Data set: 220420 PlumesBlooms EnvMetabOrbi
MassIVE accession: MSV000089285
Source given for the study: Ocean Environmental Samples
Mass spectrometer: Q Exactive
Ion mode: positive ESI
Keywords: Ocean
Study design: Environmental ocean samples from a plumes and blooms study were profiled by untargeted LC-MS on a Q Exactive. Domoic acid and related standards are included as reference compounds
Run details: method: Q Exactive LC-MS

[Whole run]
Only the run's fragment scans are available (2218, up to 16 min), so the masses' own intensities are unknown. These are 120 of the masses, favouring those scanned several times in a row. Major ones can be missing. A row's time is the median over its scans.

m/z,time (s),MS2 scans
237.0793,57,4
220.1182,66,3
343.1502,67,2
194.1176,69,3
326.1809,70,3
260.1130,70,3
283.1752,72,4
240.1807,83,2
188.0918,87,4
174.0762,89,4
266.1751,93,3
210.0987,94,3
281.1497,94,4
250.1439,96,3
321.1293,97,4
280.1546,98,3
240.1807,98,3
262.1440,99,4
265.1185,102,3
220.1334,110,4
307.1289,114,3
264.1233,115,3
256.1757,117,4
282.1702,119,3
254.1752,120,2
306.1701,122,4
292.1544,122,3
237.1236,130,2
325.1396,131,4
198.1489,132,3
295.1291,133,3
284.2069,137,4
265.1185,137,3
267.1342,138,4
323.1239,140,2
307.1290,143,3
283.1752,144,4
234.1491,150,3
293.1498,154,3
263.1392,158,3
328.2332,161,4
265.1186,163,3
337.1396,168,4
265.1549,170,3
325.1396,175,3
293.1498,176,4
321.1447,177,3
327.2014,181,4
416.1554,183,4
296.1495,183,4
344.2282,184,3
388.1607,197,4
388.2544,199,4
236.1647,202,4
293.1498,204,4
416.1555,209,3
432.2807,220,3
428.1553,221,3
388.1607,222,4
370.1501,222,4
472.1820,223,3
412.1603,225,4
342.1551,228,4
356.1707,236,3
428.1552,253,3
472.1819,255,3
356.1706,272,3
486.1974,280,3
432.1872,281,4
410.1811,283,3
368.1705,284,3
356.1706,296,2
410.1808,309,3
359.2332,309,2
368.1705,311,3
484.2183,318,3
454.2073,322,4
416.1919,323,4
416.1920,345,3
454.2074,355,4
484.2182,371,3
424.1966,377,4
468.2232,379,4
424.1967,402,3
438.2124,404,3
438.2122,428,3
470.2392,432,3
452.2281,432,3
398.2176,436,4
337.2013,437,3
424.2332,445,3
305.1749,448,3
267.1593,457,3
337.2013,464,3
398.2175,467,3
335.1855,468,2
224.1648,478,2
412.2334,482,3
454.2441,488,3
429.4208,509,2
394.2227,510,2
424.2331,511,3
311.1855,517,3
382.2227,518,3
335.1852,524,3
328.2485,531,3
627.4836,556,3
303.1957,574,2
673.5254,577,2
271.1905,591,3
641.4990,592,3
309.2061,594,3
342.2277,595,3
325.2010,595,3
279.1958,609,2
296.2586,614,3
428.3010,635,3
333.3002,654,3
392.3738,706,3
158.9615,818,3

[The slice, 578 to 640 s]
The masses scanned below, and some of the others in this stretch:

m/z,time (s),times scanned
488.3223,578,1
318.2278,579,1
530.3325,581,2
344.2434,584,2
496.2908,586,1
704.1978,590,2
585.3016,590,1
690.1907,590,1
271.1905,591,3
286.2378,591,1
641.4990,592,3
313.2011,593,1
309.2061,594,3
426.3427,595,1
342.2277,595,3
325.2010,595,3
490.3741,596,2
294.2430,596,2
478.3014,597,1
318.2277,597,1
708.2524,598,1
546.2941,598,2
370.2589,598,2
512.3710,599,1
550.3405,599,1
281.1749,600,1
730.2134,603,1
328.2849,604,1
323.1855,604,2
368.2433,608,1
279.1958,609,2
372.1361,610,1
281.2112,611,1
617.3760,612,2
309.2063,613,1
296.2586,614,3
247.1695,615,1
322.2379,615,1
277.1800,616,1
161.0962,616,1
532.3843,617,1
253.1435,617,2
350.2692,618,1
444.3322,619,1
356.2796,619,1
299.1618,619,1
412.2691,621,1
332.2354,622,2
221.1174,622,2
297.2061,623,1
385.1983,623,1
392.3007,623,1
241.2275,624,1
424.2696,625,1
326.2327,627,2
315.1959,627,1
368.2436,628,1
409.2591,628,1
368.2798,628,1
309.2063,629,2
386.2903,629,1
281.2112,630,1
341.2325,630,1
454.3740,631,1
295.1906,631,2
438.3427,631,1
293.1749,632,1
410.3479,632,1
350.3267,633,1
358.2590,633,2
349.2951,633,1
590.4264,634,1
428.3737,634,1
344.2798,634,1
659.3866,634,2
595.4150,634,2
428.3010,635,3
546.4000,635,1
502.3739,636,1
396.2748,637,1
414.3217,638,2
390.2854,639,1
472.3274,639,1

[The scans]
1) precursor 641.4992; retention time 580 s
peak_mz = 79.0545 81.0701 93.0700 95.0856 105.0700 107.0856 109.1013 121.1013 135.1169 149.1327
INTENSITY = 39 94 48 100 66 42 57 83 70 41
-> Likely formula C37H68O8 ([M+H]+, ion C37H69O8+).
Peak assignments: m/z 79.0545 C6H7+; m/z 81.0701 C6H9+; m/z 93.0700 C7H9+; m/z 95.0856 C7H11+; m/z 105.0700 C8H9+; m/z 107.0856 C8H11+; m/z 109.1013 C8H13+; m/z 121.1013 C9H13+; m/z 135.1169 C10H15+; m/z 149.1327 C11H17+

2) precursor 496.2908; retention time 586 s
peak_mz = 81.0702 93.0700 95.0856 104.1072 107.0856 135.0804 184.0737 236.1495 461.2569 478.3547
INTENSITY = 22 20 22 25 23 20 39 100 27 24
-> Tentative formulas, best first: C26H42NO8+, score 0.67. Under C26H42NO8+: fragments: 236.1495 C10H22NO5+, 135.0804 C9H11O+, 107.0856 C8H11+, 95.0856 C7H11+, 93.0700 C7H9+, 81.0702 C6H9+.

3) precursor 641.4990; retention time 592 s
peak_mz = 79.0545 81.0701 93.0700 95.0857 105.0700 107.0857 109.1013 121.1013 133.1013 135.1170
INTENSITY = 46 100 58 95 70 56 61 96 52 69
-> Likely formula C37H68O8 ([M+H]+, ion C37H69O8+).
Peak assignments: m/z 79.0545 C6H7+; m/z 81.0701 C6H9+; m/z 93.0700 C7H9+; m/z 95.0857 C7H11+; m/z 105.0700 C8H9+; m/z 107.0857 C8H11+; m/z 109.1013 C8H13+; m/z 121.1013 C9H13+; m/z 133.1013 C10H13+; m/z 135.1170 C10H15+

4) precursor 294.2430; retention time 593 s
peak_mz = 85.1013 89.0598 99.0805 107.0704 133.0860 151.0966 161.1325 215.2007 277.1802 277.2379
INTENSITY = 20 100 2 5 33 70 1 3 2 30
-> Best ion formula, uncertain: C18H32NO2+. This scan alone may not settle the call.

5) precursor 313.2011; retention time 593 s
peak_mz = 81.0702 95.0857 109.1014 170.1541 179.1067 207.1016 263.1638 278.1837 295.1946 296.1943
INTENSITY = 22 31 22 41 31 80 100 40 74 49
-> Likely formula C17H28O5 ([M+H]+, ion C17H29O5+).
Peak assignments: m/z 81.0702 C6H9+; m/z 95.0857 C7H11+; m/z 109.1014 C8H13+; m/z 179.1067 C11H15O2+; m/z 263.1638 C16H23O3+

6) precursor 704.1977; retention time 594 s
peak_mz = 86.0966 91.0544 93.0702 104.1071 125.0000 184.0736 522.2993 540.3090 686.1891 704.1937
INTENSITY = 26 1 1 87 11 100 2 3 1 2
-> Fragments with one fitting formula: 104.1071 C5H14NO+, 86.0966 C5H12N+.

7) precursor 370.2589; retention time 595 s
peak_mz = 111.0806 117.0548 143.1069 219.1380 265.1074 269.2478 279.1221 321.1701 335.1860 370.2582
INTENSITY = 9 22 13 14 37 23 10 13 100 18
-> Best ion formula, uncertain: C20H36NO5+. Much of the strong signal is not assigned to this ion.

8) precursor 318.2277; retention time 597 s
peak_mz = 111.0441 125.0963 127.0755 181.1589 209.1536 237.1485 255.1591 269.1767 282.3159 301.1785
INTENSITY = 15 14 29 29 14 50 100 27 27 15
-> Best ion formula, uncertain: C16H32NO5+.
Peak assignments: m/z 111.0441 C6H7O2+; m/z 125.0963 C8H13O+; m/z 127.0755 C7H11O2+; m/z 181.1589 C12H21O+; m/z 209.1536 C13H21O2+; m/z 237.1485 C14H21O3+; m/z 255.1591 C14H23O4+

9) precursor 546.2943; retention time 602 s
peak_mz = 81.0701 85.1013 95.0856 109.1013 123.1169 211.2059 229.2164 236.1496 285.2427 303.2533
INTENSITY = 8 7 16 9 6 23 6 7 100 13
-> Tentatively the lipid SQMG 14:0 (C23H44O11S, [M+NH4]+).
Peak assignments: m/z 81.0701 C6H9+; m/z 85.1013 C6H13+; m/z 95.0856 C7H11+; m/z 109.1013 C8H13+; m/z 123.1169 C9H15+; m/z 211.2059 C14H27O+; m/z 229.2164 C14H29O2+; m/z 236.1496 C10H22NO5+; m/z 285.2427 C17H33O3+; m/z 303.2533 C17H35O4+

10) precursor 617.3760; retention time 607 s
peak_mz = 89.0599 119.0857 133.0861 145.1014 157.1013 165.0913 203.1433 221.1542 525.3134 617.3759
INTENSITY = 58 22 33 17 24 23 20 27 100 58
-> Tentative formulas, best first: C29H53N4O10+, score 0.76. The first would be C29H52N4O10 as [M+H]+. Under C29H53N4O10+: peaks explained: 525.3134 C22H45N4O10+, 221.1542 C14H21O2+, 203.1433 C14H19O+, 165.0913 C10H13O2+, 157.1013 C12H13+, 145.1014 C11H13+, 133.0861 C6H13O3+, 119.0857 C9H11+, 89.0599 C4H9O2+.

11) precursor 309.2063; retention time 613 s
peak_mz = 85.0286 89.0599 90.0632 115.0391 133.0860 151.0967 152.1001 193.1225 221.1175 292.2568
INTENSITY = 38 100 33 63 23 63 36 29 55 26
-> Likely formula C18H28O4 ([M+H]+, ion C18H29O4+).
Peak assignments: m/z 85.0286 C4H5O2+; m/z 115.0391 C5H7O3+; m/z 151.0967 C6H15O4+; m/z 193.1225 C12H17O2+; m/z 221.1175 C13H17O3+ (loss of C5H12O)

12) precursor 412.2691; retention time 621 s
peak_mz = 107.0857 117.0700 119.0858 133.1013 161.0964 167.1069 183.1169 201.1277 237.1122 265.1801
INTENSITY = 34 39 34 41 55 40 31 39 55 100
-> Likely formula C22H34O6 ([M+NH4]+, ion C22H38NO6+).
Chance of each structure for C22H34O6 [M+NH4]+: CCC=CCC(O)C=CC(O)C1CC(O)C(CC=CCC=CCCC(=O)O)O1: 8%; CCC=CCC(O)C=CC1OC(C(O)CC=CCC=CCCC(=O)O)CC1O: 5%; CCC(O)C=CC1OC(C(O)CC=CCC=CCC=CCCC(=O)O)CC1O: 4%; CCC=CCC=CCC1OC(C(O)C=CC(O)CC=CCCC(=O)O)CC1O: 3%; other: 80%
Peak assignments: m/z 107.0857 C8H11+; m/z 117.0700 C9H9+; m/z 119.0858 C9H11+; m/z 133.1013 C10H13+; m/z 161.0964 C11H13O+; m/z 167.1069 C10H15O2+; m/z 183.1169 C14H15+; m/z 201.1277 C14H17O+; m/z 237.1122 C13H17O4+; m/z 265.1801 C16H25O3+

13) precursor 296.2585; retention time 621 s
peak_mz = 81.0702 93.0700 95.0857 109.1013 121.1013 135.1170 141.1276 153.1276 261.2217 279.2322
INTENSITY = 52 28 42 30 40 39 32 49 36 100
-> Ion formula C18H34NO2+; adduct and structure open.
Peak assignments: m/z 81.0702 C6H9+; m/z 93.0700 C7H9+; m/z 95.0857 C7H11+; m/z 109.1013 C8H13+; m/z 121.1013 C9H13+; m/z 135.1170 C10H15+; m/z 141.1276 C9H17O+; m/z 153.1276 C10H17O+; m/z 261.2217 C18H29O+ (loss of H2O + NH3); m/z 279.2322 C18H31O2+ (loss of NH3)

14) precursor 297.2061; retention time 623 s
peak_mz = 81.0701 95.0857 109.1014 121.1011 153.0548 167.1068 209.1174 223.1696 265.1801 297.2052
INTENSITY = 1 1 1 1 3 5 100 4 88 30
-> Likely formula C17H28O4 ([M+H]+, ion C17H29O4+).
Peak assignments: m/z 167.1068 C10H15O2+; m/z 209.1174 C12H17O3+ (loss of C5H12O); m/z 223.1696 C14H23O2+ (loss of C3H6O2); m/z 265.1801 C16H25O3+ (loss of CH4O); m/z 297.2052 precursor

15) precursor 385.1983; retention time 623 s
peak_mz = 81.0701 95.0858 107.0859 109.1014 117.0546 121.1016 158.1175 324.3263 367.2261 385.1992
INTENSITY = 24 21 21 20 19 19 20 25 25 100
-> Best ion formula, uncertain: C21H30NaO5+.
Peak assignments: m/z 81.0701 C6H9+; m/z 95.0858 C7H11+; m/z 107.0859 C8H11+; m/z 109.1014 C8H13+; m/z 117.0546 C5H9O3+; m/z 121.1016 C9H13+; m/z 385.1992 precursor

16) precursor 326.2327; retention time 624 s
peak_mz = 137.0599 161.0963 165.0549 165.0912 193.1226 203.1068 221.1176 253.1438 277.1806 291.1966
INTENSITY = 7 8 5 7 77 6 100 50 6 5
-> Likely formula C18H28O4 ([M+NH4]+, ion C18H32NO4+).
Peak assignments: m/z 137.0599 C8H9O2+; m/z 161.0963 C11H13O+; m/z 165.0549 C9H9O3+; m/z 165.0912 C10H13O2+; m/z 193.1226 C12H17O2+; m/z 253.1438 C14H21O4+ (loss of C4H11N); m/z 277.1806 C17H25O3+; m/z 291.1966 C18H27O3+ (loss of H2O + NH3)

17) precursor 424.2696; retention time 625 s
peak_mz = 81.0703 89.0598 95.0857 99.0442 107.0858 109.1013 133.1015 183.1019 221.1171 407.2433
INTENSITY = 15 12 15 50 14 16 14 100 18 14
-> Ion formula C23H38NO6+; adduct and structure open.
Peak assignments: m/z 81.0703 C6H9+; m/z 95.0857 C7H11+; m/z 99.0442 C5H7O2+; m/z 107.0858 C8H11+; m/z 109.1013 C8H13+; m/z 133.1015 C10H13+; m/z 183.1019 C10H15O3+; m/z 221.1171 C13H17O3+; m/z 407.2433 C23H35O6+ (loss of NH3)

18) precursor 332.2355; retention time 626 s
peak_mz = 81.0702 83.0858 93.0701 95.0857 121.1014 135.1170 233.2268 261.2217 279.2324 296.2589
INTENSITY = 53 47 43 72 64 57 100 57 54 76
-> Precursor loses HCl to 296.2589. Fragments with one fitting formula: 135.1170 C10H15+, 121.1014 C9H13+, 95.0857 C7H11+, 93.0701 C7H9+, 83.0858 C6H11+, 81.0702 C6H9+.

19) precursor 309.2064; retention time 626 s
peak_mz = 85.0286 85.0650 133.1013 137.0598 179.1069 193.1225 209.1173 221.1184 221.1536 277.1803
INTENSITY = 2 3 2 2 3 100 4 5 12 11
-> Appears at about the same time as scan 16, and the two masses fit one molecule, C18H28O4, as [M+NH4]+ there and [M+H]+ here. The ion is then C18H29O4+.
Peak assignments: m/z 193.1225 C12H17O2+; m/z 209.1173 C12H17O3+; m/z 221.1184 C13H17O3+ (loss of C5H12O); m/z 221.1536 C14H21O2+ (loss of C4H8O2); m/z 277.1803 C17H25O3+ (loss of CH4O)

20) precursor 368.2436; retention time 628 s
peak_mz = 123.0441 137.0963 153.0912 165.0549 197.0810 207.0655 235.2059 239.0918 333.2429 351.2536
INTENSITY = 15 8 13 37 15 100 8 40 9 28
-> Best ion formula, uncertain: C20H34NO5+. This scan alone may not settle the call.

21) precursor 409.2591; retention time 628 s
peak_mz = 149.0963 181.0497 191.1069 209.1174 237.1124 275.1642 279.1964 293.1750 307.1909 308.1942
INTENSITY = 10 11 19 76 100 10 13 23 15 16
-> Likely formula C23H36O6 ([M+H]+, ion C23H37O6+).
Peak assignments: m/z 149.0963 C10H13O+; m/z 181.0497 C9H9O4+; m/z 191.1069 C12H15O2+; m/z 209.1174 C12H17O3+; m/z 237.1124 C13H17O4+; m/z 275.1642 C17H23O3+; m/z 279.1964 C17H27O3+; m/z 293.1750 C17H25O4+; m/z 307.1909 C18H27O4+

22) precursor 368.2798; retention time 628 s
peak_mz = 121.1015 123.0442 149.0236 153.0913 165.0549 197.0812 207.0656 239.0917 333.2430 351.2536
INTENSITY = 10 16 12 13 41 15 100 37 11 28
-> Likely formula C21H34O4 ([M+NH4]+, ion C21H38NO4+).
Peak assignments: m/z 121.1015 C9H13+; m/z 123.0442 C7H7O2+; m/z 149.0236 C8H5O3+; m/z 153.0913 C9H13O2+; m/z 165.0549 C9H9O3+; m/z 197.0812 C10H13O4+; m/z 333.2430 C21H33O3+ (loss of H2O + NH3); m/z 351.2536 C21H35O4+ (loss of NH3)

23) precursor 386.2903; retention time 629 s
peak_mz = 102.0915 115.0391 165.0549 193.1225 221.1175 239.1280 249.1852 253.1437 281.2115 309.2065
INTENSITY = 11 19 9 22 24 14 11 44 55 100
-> Likely formula C21H36O5 ([M+NH4]+, ion C21H40NO5+).
Peak assignments: m/z 115.0391 C5H7O3+; m/z 165.0549 C9H9O3+; m/z 193.1225 C12H17O2+; m/z 281.2115 C17H29O3+; m/z 309.2065 C18H29O4+

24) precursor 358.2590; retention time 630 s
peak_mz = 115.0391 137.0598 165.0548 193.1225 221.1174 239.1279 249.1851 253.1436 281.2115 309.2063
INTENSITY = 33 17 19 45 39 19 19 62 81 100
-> Likely formula C19H32O5 ([M+NH4]+, ion C19H36NO5+).
Peak assignments: m/z 115.0391 C5H7O3+; m/z 137.0598 C8H9O2+; m/z 165.0548 C9H9O3+; m/z 193.1225 C12H17O2+; m/z 249.1851 C16H25O2+; m/z 281.2115 C17H29O3+ (loss of C2H7NO2); m/z 309.2063 C18H29O4+

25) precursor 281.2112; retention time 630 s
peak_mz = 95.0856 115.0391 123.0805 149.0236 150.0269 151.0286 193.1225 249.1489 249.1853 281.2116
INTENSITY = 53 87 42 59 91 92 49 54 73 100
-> Best ion formula, uncertain: C17H29O3+.
Peak assignments: m/z 95.0856 C7H11+; m/z 115.0391 C5H7O3+; m/z 123.0805 C8H11O+; m/z 193.1225 C12H17O2+ (loss of C5H12O); m/z 249.1853 C16H25O2+ (loss of CH4O); m/z 281.2116 precursor

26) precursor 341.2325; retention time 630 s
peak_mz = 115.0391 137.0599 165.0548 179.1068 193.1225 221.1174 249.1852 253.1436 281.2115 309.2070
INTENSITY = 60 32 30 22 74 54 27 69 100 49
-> Appears at about the same time as scan 24, and the two masses fit one molecule, C19H32O5, as [M+NH4]+ there and [M+H]+ here. So this ion is probably C19H33O5+.
Peak assignments: m/z 115.0391 C5H7O3+; m/z 137.0599 C8H9O2+; m/z 165.0548 C9H9O3+; m/z 179.1068 C11H15O2+; m/z 193.1225 C12H17O2+; m/z 249.1852 C16H25O2+ (loss of C3H8O3); m/z 253.1436 C14H21O4+ (loss of C5H12O); m/z 281.2115 C17H29O3+ (loss of C2H4O2); m/z 309.2070 C18H29O4+ (loss of CH4O)

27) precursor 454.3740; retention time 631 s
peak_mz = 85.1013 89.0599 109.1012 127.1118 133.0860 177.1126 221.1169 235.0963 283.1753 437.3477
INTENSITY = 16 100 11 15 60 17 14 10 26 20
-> Tentatively CCCCCCCCCCCOCCOCCOCCOCCOCCOCCO or a related isomer (C23H48O7, [M+NH4]+). Likely class: Organooxygen compounds.
Peak assignments: m/z 85.1013 C6H13+; m/z 89.0599 C4H9O2+; m/z 109.1012 C8H13+; m/z 127.1118 C8H15O+; m/z 133.0860 C6H13O3+; m/z 177.1126 C8H17O4+; m/z 283.1753 C12H27O7+; m/z 437.3477 C23H49O7+ (loss of NH3)

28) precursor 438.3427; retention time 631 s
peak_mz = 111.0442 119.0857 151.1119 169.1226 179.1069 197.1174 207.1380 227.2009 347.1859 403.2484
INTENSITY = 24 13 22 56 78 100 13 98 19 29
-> Likely formula C22H44O7 ([M+NH4]+, ion C22H48NO7+). This scan alone may not settle the call.
Chance of each structure for C22H44O7 [M+NH4]+: CCCCCCCCCCCC(=O)OCCOCCOCCOCCOCCO: 32%; other: 68%
Peak assignments: m/z 111.0442 C6H7O2+; m/z 119.0857 C9H11+; m/z 151.1119 C10H15O+; m/z 169.1226 C10H17O2+; m/z 179.1069 C11H15O2+; m/z 197.1174 C11H17O3+; m/z 207.1380 C13H19O2+; m/z 227.2009 C14H27O2+

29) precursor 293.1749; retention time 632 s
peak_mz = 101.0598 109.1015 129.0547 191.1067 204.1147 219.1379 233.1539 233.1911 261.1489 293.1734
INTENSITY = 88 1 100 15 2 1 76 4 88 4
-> Ion formula C17H25O4+; adduct and structure open.
Peak assignments: m/z 101.0598 C5H9O2+; m/z 129.0547 C6H9O3+; m/z 191.1067 C12H15O2+; m/z 233.1539 C15H21O2+ (loss of C2H4O2); m/z 261.1489 C16H21O3+ (loss of CH4O); m/z 293.1734 precursor

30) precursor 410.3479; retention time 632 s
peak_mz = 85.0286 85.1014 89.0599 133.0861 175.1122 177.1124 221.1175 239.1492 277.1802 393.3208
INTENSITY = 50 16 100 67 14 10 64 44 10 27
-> Tentatively 2-[2-[2-[2-(2-undecoxyethoxy)ethoxy]ethoxy]ethoxy]ethanol, CCCCCCCCCCCOCCOCCOCCOCCOCCO or a related isomer (C21H44O6, [M+NH4]+). Likely class: Organooxygen compounds.
Chance of each structure for C21H44O6 [M+NH4]+: 2-[2-[2-[2-(2-undecoxyethoxy)ethoxy]ethoxy]ethoxy]ethanol, CCCCCCCCCCCOCCOCCOCCOCCOCCO: 16%; other: 84%
Peak assignments: m/z 85.0286 C4H5O2+; m/z 85.1014 C6H13+; m/z 175.1122 C12H15O+; m/z 239.1492 C10H23O6+; m/z 393.3208 C21H45O6+ (loss of NH3)

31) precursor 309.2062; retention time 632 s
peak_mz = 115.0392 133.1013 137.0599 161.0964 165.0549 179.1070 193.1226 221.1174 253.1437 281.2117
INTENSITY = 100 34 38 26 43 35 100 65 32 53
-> Appears at about the same time as scan 16, and the two masses fit one molecule, C18H28O4, as [M+NH4]+ there and [M+H]+ here. That would make the ion C18H29O4+.
Peak assignments: m/z 115.0392 C5H7O3+; m/z 133.1013 C10H13+; m/z 137.0599 C8H9O2+; m/z 161.0964 C11H13O+; m/z 165.0549 C9H9O3+; m/z 179.1070 C11H15O2+; m/z 193.1226 C12H17O2+; m/z 221.1174 C13H17O3+ (loss of C5H12O); m/z 253.1437 C14H21O4+ (loss of C4H8); m/z 281.2117 C17H29O3+ (loss of CO)

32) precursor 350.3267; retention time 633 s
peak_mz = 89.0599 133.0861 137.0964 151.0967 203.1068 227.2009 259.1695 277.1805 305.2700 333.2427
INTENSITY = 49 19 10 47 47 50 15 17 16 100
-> Best ion formula, uncertain: C19H44NO4+. This scan alone may not settle the call. Much of the strong signal is not assigned to this ion.

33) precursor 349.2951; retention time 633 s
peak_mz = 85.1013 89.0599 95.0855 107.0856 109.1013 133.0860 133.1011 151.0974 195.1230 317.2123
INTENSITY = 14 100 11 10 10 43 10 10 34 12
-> Tentatively 2-[2-[2-(2-undecoxyethoxy)ethoxy]ethoxy]ethanol, CCCCCCCCCCCOCCOCCOCCOCCO or a related isomer (C19H40O5, [M+H]+). Likely class: Organooxygen compounds.
Peak assignments: m/z 85.1013 C6H13+; m/z 95.0855 C7H11+; m/z 107.0856 C8H11+; m/z 109.1013 C8H13+; m/z 133.1011 C10H13+; m/z 151.0974 C6H15O4+; m/z 195.1230 C8H19O5+

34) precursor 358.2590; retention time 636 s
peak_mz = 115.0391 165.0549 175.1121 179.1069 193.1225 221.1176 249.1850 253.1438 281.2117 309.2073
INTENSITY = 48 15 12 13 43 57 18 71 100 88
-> Likely formula C19H32O5 ([M+NH4]+, ion C19H36NO5+).
Peak assignments: m/z 115.0391 C5H7O3+; m/z 165.0549 C9H9O3+; m/z 175.1121 C12H15O+; m/z 179.1069 C11H15O2+; m/z 193.1225 C12H17O2+; m/z 249.1850 C16H25O2+; m/z 281.2117 C17H29O3+ (loss of C2H7NO2); m/z 309.2073 C18H29O4+

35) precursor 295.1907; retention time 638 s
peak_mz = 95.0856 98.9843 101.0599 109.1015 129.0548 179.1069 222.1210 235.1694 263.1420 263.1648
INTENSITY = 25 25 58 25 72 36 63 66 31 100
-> Likely formula C17H26O4 ([M+H]+, ion C17H27O4+).
Peak assignments: m/z 95.0856 C7H11+; m/z 101.0599 C5H9O2+; m/z 109.1015 C8H13+; m/z 129.0548 C6H9O3+; m/z 179.1069 C11H15O2+; m/z 235.1694 C15H23O2+ (loss of C2H4O2); m/z 263.1648 C16H23O3+ (loss of CH4O)

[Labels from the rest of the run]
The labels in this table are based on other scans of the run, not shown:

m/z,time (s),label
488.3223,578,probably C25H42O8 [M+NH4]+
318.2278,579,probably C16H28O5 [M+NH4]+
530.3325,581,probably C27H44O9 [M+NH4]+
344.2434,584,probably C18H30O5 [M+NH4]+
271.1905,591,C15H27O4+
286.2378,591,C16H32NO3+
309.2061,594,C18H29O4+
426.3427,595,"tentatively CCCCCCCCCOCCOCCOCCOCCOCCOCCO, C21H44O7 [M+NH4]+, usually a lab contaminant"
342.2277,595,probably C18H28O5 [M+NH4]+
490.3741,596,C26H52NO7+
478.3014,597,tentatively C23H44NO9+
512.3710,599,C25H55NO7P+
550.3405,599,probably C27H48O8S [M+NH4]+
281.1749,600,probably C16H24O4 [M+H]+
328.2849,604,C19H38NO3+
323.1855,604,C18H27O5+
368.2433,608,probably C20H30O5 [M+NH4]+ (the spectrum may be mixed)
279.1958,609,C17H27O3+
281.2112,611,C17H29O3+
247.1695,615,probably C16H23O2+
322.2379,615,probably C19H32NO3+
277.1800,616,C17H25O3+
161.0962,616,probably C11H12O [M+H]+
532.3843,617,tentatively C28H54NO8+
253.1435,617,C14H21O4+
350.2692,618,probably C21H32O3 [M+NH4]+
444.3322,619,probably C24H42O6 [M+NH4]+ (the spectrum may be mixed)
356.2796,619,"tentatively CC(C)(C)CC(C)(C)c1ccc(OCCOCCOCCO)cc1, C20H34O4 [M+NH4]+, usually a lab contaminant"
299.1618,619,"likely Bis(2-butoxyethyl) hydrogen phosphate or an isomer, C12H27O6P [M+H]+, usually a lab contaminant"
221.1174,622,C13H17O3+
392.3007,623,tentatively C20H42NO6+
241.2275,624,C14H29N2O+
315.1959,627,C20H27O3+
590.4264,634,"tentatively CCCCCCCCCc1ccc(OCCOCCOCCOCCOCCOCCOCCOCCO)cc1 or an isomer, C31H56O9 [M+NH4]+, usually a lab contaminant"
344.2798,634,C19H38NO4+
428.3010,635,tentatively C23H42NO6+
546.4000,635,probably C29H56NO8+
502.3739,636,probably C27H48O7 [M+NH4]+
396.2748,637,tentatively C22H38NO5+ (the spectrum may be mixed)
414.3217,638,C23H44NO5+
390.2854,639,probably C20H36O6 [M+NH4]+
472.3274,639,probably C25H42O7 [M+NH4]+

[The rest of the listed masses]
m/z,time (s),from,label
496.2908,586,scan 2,unknown
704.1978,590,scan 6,unknown
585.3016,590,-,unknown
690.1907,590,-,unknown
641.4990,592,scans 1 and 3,probably C37H68O8 [M+H]+
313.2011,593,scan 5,probably C17H28O5 [M+H]+
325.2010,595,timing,probably [M+H]+ of the molecule that gives 342.2277 (C18H28O5)
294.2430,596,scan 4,tentatively C18H32NO2+
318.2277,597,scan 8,tentatively C16H32NO5+
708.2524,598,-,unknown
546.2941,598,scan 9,"tentatively SQMG 14:0, C23H44O11S [M+NH4]+"
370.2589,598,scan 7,tentatively C20H36NO5+ (the spectrum may be mixed)
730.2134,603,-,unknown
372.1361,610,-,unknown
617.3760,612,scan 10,unknown
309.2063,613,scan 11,probably C18H28O4 [M+H]+
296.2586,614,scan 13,C18H34NO2+
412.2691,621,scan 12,probably C22H34O6 [M+NH4]+
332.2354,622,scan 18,unknown
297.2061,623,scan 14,probably C17H28O4 [M+H]+
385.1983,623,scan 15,tentatively C21H30NaO5+
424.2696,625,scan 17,C23H38NO6+
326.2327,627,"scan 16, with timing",probably [M+NH4]+ of the molecule that gives 309.2063 (C18H28O4)
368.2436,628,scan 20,tentatively C20H34NO5+
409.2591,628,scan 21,probably C23H36O6 [M+H]+
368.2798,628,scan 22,probably C21H34O4 [M+NH4]+
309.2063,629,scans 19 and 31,probably C18H28O4 [M+H]+
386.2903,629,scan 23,probably C21H36O5 [M+NH4]+
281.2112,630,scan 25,tentatively C17H29O3+
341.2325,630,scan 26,probably C19H32O5 [M+H]+
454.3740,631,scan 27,"tentatively CCCCCCCCCCCOCCOCCOCCOCCOCCOCCO or an isomer, C23H48O7 [M+NH4]+, usually a lab contaminant"
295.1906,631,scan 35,probably C17H26O4 [M+H]+
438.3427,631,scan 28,probably C22H44O7 [M+NH4]+
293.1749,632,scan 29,C17H25O4+
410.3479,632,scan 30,"tentatively 2-[2-[2-[2-(2-undecoxyethoxy)ethoxy]ethoxy]ethoxy]ethanol or an isomer, C21H44O6 [M+NH4]+, usually a lab contaminant"
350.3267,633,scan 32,tentatively C19H44NO4+ (the spectrum may be mixed)
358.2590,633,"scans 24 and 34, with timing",probably [M+NH4]+ of the molecule that gives 341.2325 (C19H32O5)
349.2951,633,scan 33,"tentatively 2-[2-[2-(2-undecoxyethoxy)ethoxy]ethoxy]ethanol or an isomer, C19H40O5 [M+H]+, usually a lab contaminant"
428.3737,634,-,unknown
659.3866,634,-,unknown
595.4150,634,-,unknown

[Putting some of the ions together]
- At 595 s, 2 masses probably come from one molecule, C18H28O5: 342.2277 [M+NH4]+ and 325.2010 [M+H]+.
- At 629 s, 2 masses probably come from one molecule, C18H28O4: 309.2063 [M+H]+ and 326.2327 [M+NH4]+.
- At 630 s, 2 masses probably come from one molecule, C19H32O5: 341.2325 [M+H]+ and 358.2590 [M+NH4]+.